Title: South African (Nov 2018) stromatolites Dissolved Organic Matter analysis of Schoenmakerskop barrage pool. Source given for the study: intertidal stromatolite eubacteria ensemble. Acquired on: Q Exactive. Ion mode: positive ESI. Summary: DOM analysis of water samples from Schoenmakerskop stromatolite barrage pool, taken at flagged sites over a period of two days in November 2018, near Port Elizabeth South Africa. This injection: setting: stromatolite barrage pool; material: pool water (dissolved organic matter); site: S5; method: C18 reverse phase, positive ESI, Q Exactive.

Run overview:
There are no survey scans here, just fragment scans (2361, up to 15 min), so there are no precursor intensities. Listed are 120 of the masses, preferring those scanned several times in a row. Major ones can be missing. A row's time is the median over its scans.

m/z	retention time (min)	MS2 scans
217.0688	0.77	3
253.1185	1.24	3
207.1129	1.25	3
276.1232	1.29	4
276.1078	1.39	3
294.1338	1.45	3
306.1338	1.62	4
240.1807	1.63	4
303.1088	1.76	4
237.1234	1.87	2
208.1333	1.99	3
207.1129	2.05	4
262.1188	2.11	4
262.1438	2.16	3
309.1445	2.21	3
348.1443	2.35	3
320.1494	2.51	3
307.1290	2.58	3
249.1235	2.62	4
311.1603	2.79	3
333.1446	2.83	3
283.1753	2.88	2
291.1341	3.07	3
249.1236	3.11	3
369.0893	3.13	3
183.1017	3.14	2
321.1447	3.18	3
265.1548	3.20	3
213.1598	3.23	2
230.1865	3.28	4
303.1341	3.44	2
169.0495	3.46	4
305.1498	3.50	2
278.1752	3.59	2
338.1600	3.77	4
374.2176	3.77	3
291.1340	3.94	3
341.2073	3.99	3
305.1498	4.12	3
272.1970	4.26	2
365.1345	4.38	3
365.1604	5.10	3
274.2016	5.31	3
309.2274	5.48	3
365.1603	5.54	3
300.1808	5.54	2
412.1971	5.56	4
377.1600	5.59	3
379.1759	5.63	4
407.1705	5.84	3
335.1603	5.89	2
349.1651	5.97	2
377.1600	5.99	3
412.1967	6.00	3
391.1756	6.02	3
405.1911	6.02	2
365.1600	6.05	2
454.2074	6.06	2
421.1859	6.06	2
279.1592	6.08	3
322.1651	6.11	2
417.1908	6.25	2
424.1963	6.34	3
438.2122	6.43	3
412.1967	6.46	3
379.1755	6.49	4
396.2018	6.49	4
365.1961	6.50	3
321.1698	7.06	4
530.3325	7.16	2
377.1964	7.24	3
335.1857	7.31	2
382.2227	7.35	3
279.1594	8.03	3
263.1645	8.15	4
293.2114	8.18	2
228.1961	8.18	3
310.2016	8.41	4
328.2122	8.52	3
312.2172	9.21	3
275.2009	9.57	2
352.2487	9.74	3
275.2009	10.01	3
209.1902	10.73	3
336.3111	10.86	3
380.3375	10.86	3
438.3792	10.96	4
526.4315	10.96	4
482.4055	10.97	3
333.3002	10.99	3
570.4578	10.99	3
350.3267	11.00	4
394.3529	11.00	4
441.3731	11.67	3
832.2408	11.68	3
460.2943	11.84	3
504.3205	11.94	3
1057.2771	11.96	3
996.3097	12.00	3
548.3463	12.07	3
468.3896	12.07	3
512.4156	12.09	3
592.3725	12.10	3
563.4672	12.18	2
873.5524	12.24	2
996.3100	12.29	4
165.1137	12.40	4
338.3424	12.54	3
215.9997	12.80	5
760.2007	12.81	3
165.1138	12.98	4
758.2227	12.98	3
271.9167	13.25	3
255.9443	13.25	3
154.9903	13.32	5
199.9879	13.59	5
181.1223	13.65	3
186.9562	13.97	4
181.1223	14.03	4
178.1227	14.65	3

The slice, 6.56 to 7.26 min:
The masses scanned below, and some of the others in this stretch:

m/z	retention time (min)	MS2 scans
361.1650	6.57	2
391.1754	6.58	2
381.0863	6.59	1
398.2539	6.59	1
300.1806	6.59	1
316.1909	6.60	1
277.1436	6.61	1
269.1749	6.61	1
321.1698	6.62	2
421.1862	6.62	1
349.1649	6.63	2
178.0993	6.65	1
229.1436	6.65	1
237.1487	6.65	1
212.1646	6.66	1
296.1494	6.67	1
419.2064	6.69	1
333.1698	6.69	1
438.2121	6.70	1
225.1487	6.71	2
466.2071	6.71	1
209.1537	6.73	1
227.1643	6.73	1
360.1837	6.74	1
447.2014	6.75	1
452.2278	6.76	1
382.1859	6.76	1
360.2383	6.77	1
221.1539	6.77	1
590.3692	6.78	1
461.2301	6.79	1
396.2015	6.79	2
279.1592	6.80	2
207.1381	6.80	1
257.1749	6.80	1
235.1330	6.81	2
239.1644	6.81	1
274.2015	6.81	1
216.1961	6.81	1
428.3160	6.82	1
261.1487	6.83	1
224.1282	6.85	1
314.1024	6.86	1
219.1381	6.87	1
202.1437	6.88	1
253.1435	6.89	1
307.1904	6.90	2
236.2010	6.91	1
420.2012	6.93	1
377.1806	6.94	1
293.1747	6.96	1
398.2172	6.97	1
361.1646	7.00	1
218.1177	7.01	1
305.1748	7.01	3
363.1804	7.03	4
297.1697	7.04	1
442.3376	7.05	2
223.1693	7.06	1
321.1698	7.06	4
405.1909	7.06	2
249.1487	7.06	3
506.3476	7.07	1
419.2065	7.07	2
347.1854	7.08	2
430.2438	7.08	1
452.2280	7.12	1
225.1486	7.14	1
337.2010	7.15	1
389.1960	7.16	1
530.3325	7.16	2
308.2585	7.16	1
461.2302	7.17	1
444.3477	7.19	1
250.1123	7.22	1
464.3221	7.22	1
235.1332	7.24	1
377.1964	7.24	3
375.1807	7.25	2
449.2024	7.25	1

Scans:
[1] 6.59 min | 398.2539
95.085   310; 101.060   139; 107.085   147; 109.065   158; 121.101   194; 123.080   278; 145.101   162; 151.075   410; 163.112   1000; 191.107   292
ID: C21H36NO6+; most likely C21H32O6 as [M+NH4]+. No structure assigned. Confidence 0.92.
Peak formulas, by exact mass: 95.085 C7H11+ | 101.060 C5H9O2+ | 107.085 C8H11+ | 109.065 C7H9O+ | 145.101 C11H13+ | 151.075 C9H11O2+ | 163.112 C11H15O+ | 191.107 C12H15O2+

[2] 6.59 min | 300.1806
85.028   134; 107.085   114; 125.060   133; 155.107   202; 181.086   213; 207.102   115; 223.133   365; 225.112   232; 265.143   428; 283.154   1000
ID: C15H26NO5+; most likely C15H22O5 as [M+NH4]+. No structure assigned. Confidence 0.97.
Peak formulas, by exact mass: 85.028 C4H5O2+ | 107.085 C8H11+ (loss of C7H15NO5) | 125.060 C7H9O2+ (loss of C8H17NO3) | 155.107 C9H15O2+ (loss of C6H11NO3) | 181.086 C10H13O3+ (loss of C5H13NO2) | 207.102 C12H15O3+ | 223.133 C13H19O3+ (loss of C2H7NO2) | 225.112 C12H17O4+ (loss of C3H9NO) | 265.143 C15H21O4+ (loss of H2O + NH3) | 283.154 C15H23O5+ (loss of NH3)

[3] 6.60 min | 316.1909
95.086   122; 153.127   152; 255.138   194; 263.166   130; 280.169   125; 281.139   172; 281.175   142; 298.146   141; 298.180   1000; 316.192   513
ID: Composition C19H26NO3+; not identified further. Confidence 0.99.
Peak formulas, by exact mass: 95.086 C7H11+ | 153.127 C10H17O+ (loss of C9H9NO2) | 255.138 C17H19O2+ (loss of C2H7NO) | 280.169 C19H22NO+ (loss of 2 H2O) | 298.180 C19H24NO2+ (loss of H2O) | 316.192 precursor

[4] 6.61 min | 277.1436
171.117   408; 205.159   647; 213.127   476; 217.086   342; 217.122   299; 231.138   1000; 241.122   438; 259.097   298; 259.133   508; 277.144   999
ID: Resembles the [M+H]+ spectrum of Psilostachyin B (C=C1C(=O)OC2C1CCC(C)=C1CCC(=O)OC12C, m/z 263.1278); the precursor differs by +CH2. Likely C16H20O4, observed as [M+H]+. The scaffold is a hypothesis.
Peak formulas, by exact mass: 171.117 C13H15+ (loss of C3H6O4) | 213.127 C15H17O+ (loss of CH2O2 + H2O) | 217.086 C13H13O3+ (loss of C3H8O) | 217.122 C14H17O2+ (loss of C2H4O2) | 231.138 C15H19O2+ (loss of CH2O2) | 241.122 C16H17O2+ (loss of 2 H2O) | 259.133 C16H19O3+ (loss of H2O) | 277.144 precursor

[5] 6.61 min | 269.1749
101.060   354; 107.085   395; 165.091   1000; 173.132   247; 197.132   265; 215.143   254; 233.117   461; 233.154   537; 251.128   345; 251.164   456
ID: Composition C15H25O4+; not identified further. Confidence 0.99.
Peak formulas, by exact mass: 101.060 C5H9O2+ (loss of C10H16O2) | 107.085 C8H11+ (loss of C7H14O4) | 165.091 C10H13O2+ (loss of C5H12O2) | 173.132 C13H17+ | 197.132 C15H17+ | 215.143 C15H19O+ (loss of 3 H2O) | 233.154 C15H21O2+ (loss of 2 H2O) | 251.164 C15H23O3+ (loss of H2O)

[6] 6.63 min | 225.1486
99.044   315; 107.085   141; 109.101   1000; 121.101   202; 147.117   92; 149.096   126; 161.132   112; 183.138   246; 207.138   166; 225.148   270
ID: C13H21O3+; most likely C13H20O3 as [M+H]+. No structure assigned. Confidence 0.88.
Peak formulas, by exact mass: 99.044 C5H7O2+ (loss of C8H14O) | 107.085 C8H11+ (loss of C5H10O3) | 109.101 C8H13+ (loss of C5H8O3) | 147.117 C11H15+ (loss of C2H6O3) | 149.096 C10H13O+ (loss of C3H8O2) | 161.132 C12H17+ (loss of CH2O2 + H2O) | 183.138 C11H19O2+ (loss of C2H2O) | 207.138 C13H19O2+ (loss of H2O) | 225.148 precursor

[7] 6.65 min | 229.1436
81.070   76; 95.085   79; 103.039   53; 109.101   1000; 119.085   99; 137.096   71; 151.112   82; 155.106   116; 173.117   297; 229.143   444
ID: C12H21O4+; most likely C12H20O4 as [M+H]+. No structure assigned. Confidence 0.91.
Peak formulas, by exact mass: 81.070 C6H9+ (loss of C6H12O4) | 95.085 C7H11+ (loss of C5H10O4) | 103.039 C4H7O3+ (loss of C8H14O) | 109.101 C8H13+ (loss of C4H8O4) | 119.085 C9H11+ | 137.096 C9H13O+ (loss of C3H8O3) | 151.112 C10H15O+ (loss of C2H6O3) | 155.106 C9H15O2+ (loss of C3H6O2) | 173.117 C9H17O3+ (loss of C3H4O) | 229.143 precursor

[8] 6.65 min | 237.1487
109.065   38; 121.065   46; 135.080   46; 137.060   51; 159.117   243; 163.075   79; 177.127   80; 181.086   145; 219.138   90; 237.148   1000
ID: C14H21O3+; most likely C14H20O3 as [M+H]+. No structure assigned. Confidence 0.90.
Peak formulas, by exact mass: 109.065 C7H9O+ (loss of C7H12O2) | 121.065 C8H9O+ (loss of C6H12O2) | 135.080 C9H11O+ (loss of C5H10O2) | 137.060 C8H9O2+ (loss of C6H12O) | 159.117 C12H15+ (loss of C2H6O3) | 163.075 C10H11O2+ (loss of C4H10O) | 177.127 C12H17O+ (loss of C2H4O2) | 181.086 C10H13O3+ (loss of C4H8) | 219.138 C14H19O2+ (loss of H2O) | 237.148 precursor

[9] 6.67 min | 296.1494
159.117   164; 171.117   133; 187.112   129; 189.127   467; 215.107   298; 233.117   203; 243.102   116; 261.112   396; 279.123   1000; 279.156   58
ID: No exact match. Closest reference: Ambrosic acid, C=C(C(=O)O)C1CC2(C)C(=O)CCC23OC1CC3C ([M+NH4]+ 282.1700), shifted by +13.9793 (+O -H2). So [M+NH4]+ of C15H18O5. The scaffold is a hypothesis.
Peak formulas, by exact mass: 159.117 C12H15+ (loss of C3H7NO5) | 187.112 C13H15O+ (loss of C2H7NO4) | 215.107 C14H15O2+ | 233.117 C14H17O3+ (loss of CH5NO2) | 243.102 C15H15O3+ (loss of 2 H2O + NH3) | 261.112 C15H17O4+ (loss of H2O + NH3) | 279.123 C15H19O5+ (loss of NH3)

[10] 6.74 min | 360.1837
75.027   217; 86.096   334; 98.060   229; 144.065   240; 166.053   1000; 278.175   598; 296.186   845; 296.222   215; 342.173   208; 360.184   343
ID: Composition C17H30NO5S+; not identified further. Confidence 0.93. Class: Carboxylic acids and derivatives.
Candidates for C17H29NO5S [M+H]+, with the chance of each: CCC=CCC1C(O)CCC1CC(=O)NC(CCS(C)=O)C(=O)O (in silico): 13% | not listed: 87%
Peak formulas, by exact mass: 75.027 C3H7S+ | 86.096 C5H12N+ | 98.060 C5H8NO+ | 144.065 C6H10NO3+ | 166.053 C5H12NO3S+ (loss of C12H18O2) | 278.175 C16H24NO3+ | 296.186 C16H26NO4+ (loss of CH4OS) | 296.222 C17H30NO3+ (loss of O2S) | 342.173 C17H28NO4S+ (loss of H2O) | 360.184 precursor

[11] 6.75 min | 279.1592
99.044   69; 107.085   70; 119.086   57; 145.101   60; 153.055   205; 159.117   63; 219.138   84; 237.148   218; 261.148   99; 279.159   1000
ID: Composition C16H23O4+; not identified further. Confidence 1.00.
Peak formulas, by exact mass: 99.044 C5H7O2+ (loss of C11H16O2) | 107.085 C8H11+ (loss of C8H12O4) | 119.086 C9H11+ (loss of C7H12O4) | 145.101 C11H13+ (loss of C5H10O4) | 153.055 C8H9O3+ (loss of C8H14O) | 159.117 C12H15+ (loss of C4H8O4) | 219.138 C14H19O2+ (loss of C2H4O2) | 237.148 C14H21O3+ (loss of C2H2O) | 261.148 C16H21O3+ (loss of H2O) | 279.159 precursor

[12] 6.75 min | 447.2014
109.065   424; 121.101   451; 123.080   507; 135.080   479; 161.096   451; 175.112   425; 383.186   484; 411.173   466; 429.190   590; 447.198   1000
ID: C24H31O8+; most likely C24H30O8 as [M+H]+. No structure assigned. Confidence 0.84.
Peak formulas, by exact mass: 109.065 C7H9O+ | 135.080 C9H11O+ | 161.096 C11H13O+ | 175.112 C12H15O+ | 383.186 C23H27O5+ (loss of CH2O2 + H2O) | 429.190 C24H29O7+ (loss of H2O) | 447.198 precursor

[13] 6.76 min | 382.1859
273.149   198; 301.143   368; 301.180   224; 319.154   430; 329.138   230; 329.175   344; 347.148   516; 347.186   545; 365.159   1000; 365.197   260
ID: C19H28NO7+; most likely C19H24O7 as [M+NH4]+. No structure assigned. Confidence 0.92.
Peak formulas, by exact mass: 273.149 C17H21O3+ (loss of C2H7NO4) | 301.143 C18H21O4+ | 319.154 C18H23O5+ (loss of CH5NO2) | 329.138 C19H21O5+ (loss of 2 H2O + NH3) | 347.148 C19H23O6+ (loss of H2O + NH3) | 365.159 C19H25O7+ (loss of NH3)

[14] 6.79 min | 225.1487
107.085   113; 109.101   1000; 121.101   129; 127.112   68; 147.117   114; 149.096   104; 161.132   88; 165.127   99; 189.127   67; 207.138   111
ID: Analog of 7-methylidene-10-oxo-4-propan-2-ylundec-5-enoic acid (C=C(C=CC(CCC(=O)O)C(C)C)CCC(C)=O); mass difference -28.0313, -C2H4. That gives C13H20O3 ([M+H]+). The link is tentative.
Peak formulas, by exact mass: 107.085 C8H11+ (loss of C5H10O3) | 109.101 C8H13+ (loss of C5H8O3) | 127.112 C8H15O+ (loss of C5H6O2) | 147.117 C11H15+ (loss of C2H6O3) | 149.096 C10H13O+ (loss of C3H8O2) | 161.132 C12H17+ (loss of CH2O2 + H2O) | 165.127 C11H17O+ (loss of C2H4O2) | 189.127 C13H17O+ (loss of 2 H2O) | 207.138 C13H19O2+ (loss of H2O)

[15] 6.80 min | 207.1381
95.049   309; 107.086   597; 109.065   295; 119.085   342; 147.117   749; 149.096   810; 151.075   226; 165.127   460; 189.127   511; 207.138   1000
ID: Composition C13H19O2+; not identified further. Confidence 1.00.
Peak formulas, by exact mass: 95.049 C6H7O+ (loss of C7H12O) | 107.086 C8H11+ (loss of C5H8O2) | 109.065 C7H9O+ (loss of C6H10O) | 119.085 C9H11+ (loss of C4H8O2) | 147.117 C11H15+ (loss of C2H4O2) | 149.096 C10H13O+ (loss of C3H6O) | 151.075 C9H11O2+ (loss of C4H8) | 165.127 C11H17O+ (loss of C2H2O) | 189.127 C13H17O+ (loss of H2O) | 207.138 precursor

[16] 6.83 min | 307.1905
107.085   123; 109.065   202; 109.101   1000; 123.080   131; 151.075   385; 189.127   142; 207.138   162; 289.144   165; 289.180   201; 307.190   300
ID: Composition C18H27O4+; not identified further. Confidence 0.99.
Peak formulas, by exact mass: 107.085 C8H11+ | 109.065 C7H9O+ (loss of C11H18O3) | 109.101 C8H13+ (loss of C10H14O4) | 151.075 C9H11O2+ (loss of C9H16O2) | 189.127 C13H17O+ (loss of C5H10O3) | 207.138 C13H19O2+ (loss of C5H8O2) | 289.180 C18H25O3+ (loss of H2O) | 307.190 precursor

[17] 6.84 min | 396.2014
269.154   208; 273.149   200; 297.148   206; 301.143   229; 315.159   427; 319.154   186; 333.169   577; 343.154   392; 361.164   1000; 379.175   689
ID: C20H30NO7+; most likely C20H26O7 as [M+NH4]+. No structure assigned. Confidence 0.97.
Peak formulas, by exact mass: 269.154 C18H21O2+ | 273.149 C17H21O3+ (loss of C3H9NO4) | 297.148 C19H21O3+ | 301.143 C18H21O4+ | 315.159 C19H23O4+ | 319.154 C18H23O5+ (loss of C2H7NO2) | 333.169 C19H25O5+ (loss of CH5NO2) | 343.154 C20H23O5+ (loss of 2 H2O + NH3) | 361.164 C20H25O6+ (loss of H2O + NH3) | 379.175 C20H27O7+ (loss of NH3)

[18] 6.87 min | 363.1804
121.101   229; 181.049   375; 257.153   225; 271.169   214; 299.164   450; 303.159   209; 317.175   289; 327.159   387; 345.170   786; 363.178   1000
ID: C20H27O6+; most likely C20H26O6 as [M+H]+. No structure assigned. Confidence 0.91.
Peak formulas, by exact mass: 181.049 C9H9O4+ (loss of C11H18O2) | 257.153 C17H21O2+ (loss of C3H6O4) | 271.169 C18H23O2+ (loss of C2H4O4) | 299.164 C19H23O3+ (loss of CH2O2 + H2O) | 303.159 C18H23O4+ (loss of C2H4O2) | 317.175 C19H25O4+ (loss of CH2O2) | 327.159 C20H23O4+ (loss of 2 H2O) | 345.170 C20H25O5+ (loss of H2O) | 363.178 precursor

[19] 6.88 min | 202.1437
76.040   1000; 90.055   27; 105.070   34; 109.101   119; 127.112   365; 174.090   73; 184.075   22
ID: Best structure, with high confidence: Capryloylglycine, CCCCCCCC(=O)NCC(=O)O (C10H19NO3, [M+H]+). Confidence 0.99. Class: Carboxylic acids and derivatives.
Candidates for C10H19NO3 [M+H]+, with the chance of each: Capryloylglycine, CCCCCCCC(=O)NCC(=O)O: 99% | not listed: 1%
Peak formulas, by exact mass: 76.040 C2H6NO2+ (loss of C8H14O) | 109.101 C8H13+ (loss of C2H7NO3) | 127.112 C8H15O+ from *C(=O)CCCCCCC

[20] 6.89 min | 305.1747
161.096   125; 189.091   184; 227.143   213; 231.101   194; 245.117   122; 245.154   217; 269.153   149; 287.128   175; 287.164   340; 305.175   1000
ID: Level 3: related to the [M+H]+ ion of parthenolide, C=C1C(=O)OC2C1CCC(C)=CCCC1(C)OC21, with +C3H4O (+56.0262 Da). Ion C18H25O4+, neutral C18H24O4. Treat the relationship as a lead only.
Peak formulas, by exact mass: 161.096 C11H13O+ (loss of C7H12O3) | 189.091 C12H13O2+ (loss of C6H12O2) | 227.143 C16H19O+ (loss of C2H6O3) | 231.101 C14H15O3+ (loss of C4H10O) | 245.117 C15H17O3+ (loss of C3H8O) | 245.154 C16H21O2+ (loss of C2H4O2) | 269.153 C18H21O2+ (loss of 2 H2O) | 287.164 C18H23O3+ (loss of H2O) | 305.175 precursor

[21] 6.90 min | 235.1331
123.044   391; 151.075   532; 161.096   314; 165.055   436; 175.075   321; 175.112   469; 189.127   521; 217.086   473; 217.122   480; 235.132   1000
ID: Composition C14H19O3+; not identified further. Confidence 1.00.
Peak formulas, by exact mass: 123.044 C7H7O2+ (loss of C7H12O) | 151.075 C9H11O2+ (loss of C5H8O) | 161.096 C11H13O+ (loss of C3H6O2) | 165.055 C9H9O3+ (loss of C5H10) | 175.075 C11H11O2+ (loss of C3H8O) | 175.112 C12H15O+ (loss of C2H4O2) | 189.127 C13H17O+ (loss of CH2O2) | 217.122 C14H17O2+ (loss of H2O) | 235.132 precursor

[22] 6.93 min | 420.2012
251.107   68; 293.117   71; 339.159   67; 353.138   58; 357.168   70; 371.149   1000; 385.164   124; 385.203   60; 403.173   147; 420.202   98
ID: C22H30NO7+; most likely C22H26O7 as [M+NH4]+. No structure assigned. Confidence 0.95.
Peak formulas, by exact mass: 293.117 C19H17O3+ | 339.159 C21H23O4+ | 353.138 C21H21O5+ | 371.149 C21H23O6+ | 385.164 C22H25O6+ (loss of H2O + NH3) | 420.202 precursor

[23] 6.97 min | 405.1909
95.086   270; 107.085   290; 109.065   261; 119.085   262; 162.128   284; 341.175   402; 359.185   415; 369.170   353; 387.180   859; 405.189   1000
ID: C22H29O7+; most likely C22H28O7 as [M+H]+. No structure assigned. Confidence 0.88.
Peak formulas, by exact mass: 95.086 C7H11+ | 107.085 C8H11+ | 109.065 C7H9O+ | 119.085 C9H11+ | 341.175 C21H25O4+ (loss of CH2O2 + H2O) | 359.185 C21H27O5+ (loss of CH2O2) | 369.170 C22H25O5+ (loss of 2 H2O) | 387.180 C22H27O6+ (loss of H2O) | 405.189 precursor

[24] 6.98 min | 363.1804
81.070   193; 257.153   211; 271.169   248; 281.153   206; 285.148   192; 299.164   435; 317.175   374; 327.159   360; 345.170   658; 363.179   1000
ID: Composition C20H27O6+; not identified further. Confidence 1.00.
Peak formulas, by exact mass: 81.070 C6H9+ | 257.153 C17H21O2+ (loss of C3H6O4) | 271.169 C18H23O2+ (loss of C2H4O4) | 281.153 C19H21O2+ | 285.148 C18H21O3+ (loss of C2H6O3) | 299.164 C19H23O3+ (loss of CH2O2 + H2O) | 317.175 C19H25O4+ (loss of CH2O2) | 327.159 C20H23O4+ (loss of 2 H2O) | 345.170 C20H25O5+ (loss of H2O) | 363.179 precursor

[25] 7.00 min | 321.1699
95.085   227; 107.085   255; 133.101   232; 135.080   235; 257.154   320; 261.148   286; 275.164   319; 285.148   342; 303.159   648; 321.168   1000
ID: Composition C18H25O5+; not identified further. Confidence 1.00.
Peak formulas, by exact mass: 95.085 C7H11+ | 107.085 C8H11+ | 135.080 C9H11O+ (loss of C9H14O4) | 257.154 C17H21O2+ (loss of CH2O2 + H2O) | 261.148 C16H21O3+ (loss of C2H4O2) | 275.164 C17H23O3+ (loss of CH2O2) | 285.148 C18H21O3+ (loss of 2 H2O) | 303.159 C18H23O4+ (loss of H2O) | 321.168 precursor

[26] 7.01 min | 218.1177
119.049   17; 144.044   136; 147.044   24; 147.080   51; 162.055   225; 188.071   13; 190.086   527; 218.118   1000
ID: C13H16NO2+; most likely C13H15NO2 as [M+H]+. No structure assigned. Confidence 0.89.
Candidates for C13H15NO2 [M+H]+, with the chance of each: 2,4-diethoxyquinoline, CCOc1cc(OCC)c2ccccc2n1: 22% | not listed: 78%
Peak formulas, by exact mass: 144.044 C9H6NO+ (loss of C4H10O) | 147.044 C9H7O2+ (loss of C4H9N) | 147.080 C10H11O+ (loss of C3H5NO) | 162.055 C9H8NO2+ (loss of C4H8) | 190.086 C11H12NO2+ (loss of C2H4) | 218.118 precursor

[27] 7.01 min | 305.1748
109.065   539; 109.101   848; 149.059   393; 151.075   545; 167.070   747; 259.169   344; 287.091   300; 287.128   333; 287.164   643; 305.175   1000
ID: Composition C18H25O4+; not identified further. Confidence 0.99.
Peak formulas, by exact mass: 109.065 C7H9O+ (loss of C11H16O3) | 109.101 C8H13+ (loss of C10H12O4) | 149.059 C9H9O2+ (loss of C9H16O2) | 151.075 C9H11O2+ (loss of C9H14O2) | 167.070 C9H11O3+ (loss of C9H14O) | 259.169 C17H23O2+ (loss of CH2O2) | 287.164 C18H23O3+ (loss of H2O) | 305.175 precursor

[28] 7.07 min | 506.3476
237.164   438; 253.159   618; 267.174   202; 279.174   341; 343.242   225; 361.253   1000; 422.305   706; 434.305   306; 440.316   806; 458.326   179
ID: Composition C29H48NO6+; not identified further. Confidence 0.96.
Peak formulas, by exact mass: 237.164 C18H21+ | 253.159 C18H21O+ | 267.174 C19H23O+ | 343.242 C26H31+ | 361.253 C26H33O+ | 422.305 C28H40NO2+ | 434.305 C29H40NO2+ | 440.316 C28H42NO3+ | 458.326 C28H44NO4+ (loss of CH4O2)

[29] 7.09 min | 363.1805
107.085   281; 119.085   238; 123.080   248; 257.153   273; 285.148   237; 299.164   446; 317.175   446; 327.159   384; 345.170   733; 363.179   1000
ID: Composition C20H27O6+; not identified further. Confidence 1.00.
Peak formulas, by exact mass: 107.085 C8H11+ | 119.085 C9H11+ | 257.153 C17H21O2+ (loss of C3H6O4) | 285.148 C18H21O3+ (loss of C2H6O3) | 299.164 C19H23O3+ (loss of CH2O2 + H2O) | 317.175 C19H25O4+ (loss of CH2O2) | 327.159 C20H23O4+ (loss of 2 H2O) | 345.170 C20H25O5+ (loss of H2O) | 363.179 precursor

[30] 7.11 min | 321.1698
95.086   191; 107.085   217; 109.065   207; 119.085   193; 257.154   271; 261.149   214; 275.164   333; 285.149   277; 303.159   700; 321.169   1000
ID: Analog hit: artemisinin | CC1CCC2C(C)C(=O)OC3OC4(C)CCC1C32OO4 | [M+H-H2O]+ | delta +56.0262 | +C3H4O. Ion formula C18H25O5+. The formula is firmer than the structure.
Peak formulas, by exact mass: 95.086 C7H11+ | 107.085 C8H11+ | 109.065 C7H9O+ | 119.085 C9H11+ | 257.154 C17H21O2+ (loss of CH2O2 + H2O) | 261.149 C16H21O3+ (loss of C2H4O2) | 275.164 C17H23O3+ (loss of CH2O2) | 285.149 C18H21O3+ (loss of 2 H2O) | 303.159 C18H23O4+ (loss of H2O) | 321.169 precursor

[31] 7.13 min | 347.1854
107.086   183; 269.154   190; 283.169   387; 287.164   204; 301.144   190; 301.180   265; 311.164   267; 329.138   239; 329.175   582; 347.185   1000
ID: Composition C20H27O5+; not identified further. Confidence 1.00.
Peak formulas, by exact mass: 107.086 C8H11+ | 269.154 C18H21O2+ (loss of C2H6O3) | 283.169 C19H23O2+ (loss of CH2O2 + H2O) | 287.164 C18H23O3+ (loss of C2H4O2) | 301.144 C18H21O4+ (loss of C2H6O) | 301.180 C19H25O3+ (loss of CH2O2) | 311.164 C20H23O3+ (loss of 2 H2O) | 329.175 C20H25O4+ (loss of H2O) | 347.185 precursor

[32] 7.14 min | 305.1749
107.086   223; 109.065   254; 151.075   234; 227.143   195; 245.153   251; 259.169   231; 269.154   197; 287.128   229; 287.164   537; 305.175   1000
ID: Composition C18H25O4+; not identified further. Confidence 1.00.
Peak formulas, by exact mass: 107.086 C8H11+ (loss of C10H14O4) | 109.065 C7H9O+ (loss of C11H16O3) | 151.075 C9H11O2+ (loss of C9H14O2) | 227.143 C16H19O+ (loss of C2H6O3) | 245.153 C16H21O2+ (loss of C2H4O2) | 259.169 C17H23O2+ (loss of CH2O2) | 269.154 C18H21O2+ (loss of 2 H2O) | 287.164 C18H23O3+ (loss of H2O) | 305.175 precursor

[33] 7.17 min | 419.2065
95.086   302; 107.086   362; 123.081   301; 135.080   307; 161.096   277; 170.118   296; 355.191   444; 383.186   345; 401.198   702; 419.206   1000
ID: C23H31O7+; most likely C23H30O7 as [M+H]+. No structure assigned. Confidence 0.72.
Peak formulas, by exact mass: 95.086 C7H11+ | 107.086 C8H11+ | 135.080 C9H11O+ | 161.096 C11H13O+ | 355.191 C22H27O4+ (loss of CH2O2 + H2O) | 383.186 C23H27O5+ (loss of 2 H2O) | 419.206 precursor

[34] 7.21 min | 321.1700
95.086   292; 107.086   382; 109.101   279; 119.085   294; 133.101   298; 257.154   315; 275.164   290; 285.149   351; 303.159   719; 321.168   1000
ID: C18H25O5+; most likely C18H24O5 as [M+H]+. No structure assigned. Confidence 0.88.
Peak formulas, by exact mass: 95.086 C7H11+ | 107.086 C8H11+ | 109.101 C8H13+ | 119.085 C9H11+ | 257.154 C17H21O2+ (loss of CH2O2 + H2O) | 275.164 C17H23O3+ (loss of CH2O2) | 285.149 C18H21O3+ (loss of 2 H2O) | 303.159 C18H23O4+ (loss of H2O) | 321.168 precursor

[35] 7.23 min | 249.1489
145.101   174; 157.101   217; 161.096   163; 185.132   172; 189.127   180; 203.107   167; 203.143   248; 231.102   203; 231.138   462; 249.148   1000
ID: C15H21O3+; most likely C15H20O3 as [M+H]+. No structure assigned. Confidence 0.82. Class: Prenol lipids.
Peak formulas, by exact mass: 145.101 C11H13+ (loss of C4H8O3) | 157.101 C12H13+ (loss of C3H8O3) | 161.096 C11H13O+ (loss of C4H8O2) | 185.132 C14H17+ (loss of CH2O2 + H2O) | 189.127 C13H17O+ (loss of C2H4O2) | 203.107 C13H15O2+ (loss of C2H6O) | 203.143 C14H19O+ (loss of CH2O2) | 231.138 C15H19O2+ (loss of H2O) | 249.148 precursor

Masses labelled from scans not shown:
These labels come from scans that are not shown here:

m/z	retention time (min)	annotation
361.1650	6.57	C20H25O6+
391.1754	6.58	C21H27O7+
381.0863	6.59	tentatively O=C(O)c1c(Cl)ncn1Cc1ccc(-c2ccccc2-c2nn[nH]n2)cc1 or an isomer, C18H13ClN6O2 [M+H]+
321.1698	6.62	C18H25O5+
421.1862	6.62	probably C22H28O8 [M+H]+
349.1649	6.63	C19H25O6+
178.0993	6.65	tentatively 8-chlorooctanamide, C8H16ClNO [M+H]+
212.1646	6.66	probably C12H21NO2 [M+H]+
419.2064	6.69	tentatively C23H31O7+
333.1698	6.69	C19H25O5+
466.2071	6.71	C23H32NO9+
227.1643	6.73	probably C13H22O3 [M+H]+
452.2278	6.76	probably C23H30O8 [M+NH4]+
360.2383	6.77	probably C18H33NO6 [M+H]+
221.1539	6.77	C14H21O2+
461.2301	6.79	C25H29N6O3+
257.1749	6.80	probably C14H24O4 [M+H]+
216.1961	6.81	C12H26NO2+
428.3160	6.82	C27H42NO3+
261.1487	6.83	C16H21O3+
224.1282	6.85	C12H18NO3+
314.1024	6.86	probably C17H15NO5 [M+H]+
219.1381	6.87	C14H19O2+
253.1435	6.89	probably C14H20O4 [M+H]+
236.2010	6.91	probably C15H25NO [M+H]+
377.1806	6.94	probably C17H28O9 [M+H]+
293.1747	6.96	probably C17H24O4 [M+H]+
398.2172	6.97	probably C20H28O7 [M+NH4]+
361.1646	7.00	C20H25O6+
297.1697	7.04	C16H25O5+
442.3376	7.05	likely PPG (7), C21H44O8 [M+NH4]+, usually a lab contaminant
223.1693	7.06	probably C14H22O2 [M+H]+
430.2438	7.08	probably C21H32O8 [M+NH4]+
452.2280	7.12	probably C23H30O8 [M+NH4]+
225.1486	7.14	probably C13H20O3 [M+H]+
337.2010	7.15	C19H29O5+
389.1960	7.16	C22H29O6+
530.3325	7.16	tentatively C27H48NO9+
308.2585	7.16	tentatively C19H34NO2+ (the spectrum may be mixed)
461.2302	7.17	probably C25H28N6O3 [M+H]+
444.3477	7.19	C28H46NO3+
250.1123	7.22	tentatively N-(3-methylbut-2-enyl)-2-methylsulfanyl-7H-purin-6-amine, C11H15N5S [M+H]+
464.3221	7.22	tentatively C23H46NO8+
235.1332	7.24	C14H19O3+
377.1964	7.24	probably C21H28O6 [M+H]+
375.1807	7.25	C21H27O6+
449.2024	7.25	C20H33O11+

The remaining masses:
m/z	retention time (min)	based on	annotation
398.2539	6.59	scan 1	probably C21H32O6 [M+NH4]+
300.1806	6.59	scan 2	probably C15H22O5 [M+NH4]+
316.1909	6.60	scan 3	C19H26NO3+
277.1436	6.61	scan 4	probably C16H20O4 [M+H]+
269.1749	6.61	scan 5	C15H25O4+
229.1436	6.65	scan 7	probably C12H20O4 [M+H]+
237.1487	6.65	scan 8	probably C14H20O3 [M+H]+
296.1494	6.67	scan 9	probably C15H18O5 [M+NH4]+
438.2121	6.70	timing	probably [M+NH4]+ of the molecule that gives 421.1862 (C22H28O8)
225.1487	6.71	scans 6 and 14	probably C13H20O3 [M+H]+
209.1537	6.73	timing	probably [M+H-H2O]+ of the molecule that gives 227.1643 (C13H22O3)
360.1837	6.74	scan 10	C17H30NO5S+
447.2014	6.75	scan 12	probably C24H30O8 [M+H]+
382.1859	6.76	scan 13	probably C19H24O7 [M+NH4]+
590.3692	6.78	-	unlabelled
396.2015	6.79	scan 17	probably C20H26O7 [M+NH4]+
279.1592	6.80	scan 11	C16H23O4+
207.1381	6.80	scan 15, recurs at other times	C13H19O2+ (perhaps background, or a peak's tail)
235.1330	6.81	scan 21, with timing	probably [M+H-H2O]+ of the molecule that gives 253.1435 (C14H20O4)
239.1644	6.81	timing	probably [M+H-H2O]+ of the molecule that gives 257.1749 (C14H24O4)
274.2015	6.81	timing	probably [M+NH4]+ of the molecule that gives 257.1749 (C14H24O4)
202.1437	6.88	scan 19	Capryloylglycine, C10H19NO3 [M+H]+
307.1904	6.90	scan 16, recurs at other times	C18H27O4+ (perhaps background, or a peak's tail)
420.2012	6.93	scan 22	probably C22H26O7 [M+NH4]+
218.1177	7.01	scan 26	probably C13H15NO2 [M+H]+
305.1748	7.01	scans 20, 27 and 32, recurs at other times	probably C18H24O4 [M+H]+ (perhaps background, or a peak's tail)
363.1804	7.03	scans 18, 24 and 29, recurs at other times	probably C20H26O6 [M+H]+ (perhaps background, or a peak's tail)
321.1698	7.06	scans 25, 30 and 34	probably C18H24O5 [M+H]+
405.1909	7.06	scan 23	probably C22H28O7 [M+H]+
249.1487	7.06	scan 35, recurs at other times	probably C15H20O3 [M+H]+ (perhaps background, or a peak's tail)
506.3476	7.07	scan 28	C29H48NO6+
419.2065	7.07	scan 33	probably C23H30O7 [M+H]+
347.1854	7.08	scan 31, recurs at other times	C20H27O5+ (perhaps background, or a peak's tail)

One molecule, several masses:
- At 6.62 min, 2 masses probably come from one molecule, C22H28O8: 421.1862 [M+H]+ and 438.2121 [M+NH4]+.
- At 6.73 min, 2 masses probably come from one molecule, C13H22O3: 227.1643 [M+H]+ and 209.1537 [M+H-H2O]+.
- At 6.80 min, 3 masses probably come from one molecule, C14H24O4: 257.1749 [M+H]+, 274.2015 [M+NH4]+ and 239.1644 [M+H-H2O]+.
- At 6.89 min, 2 masses probably come from one molecule, C14H20O4: 253.1435 [M+H]+ and 235.1330 [M+H-H2O]+.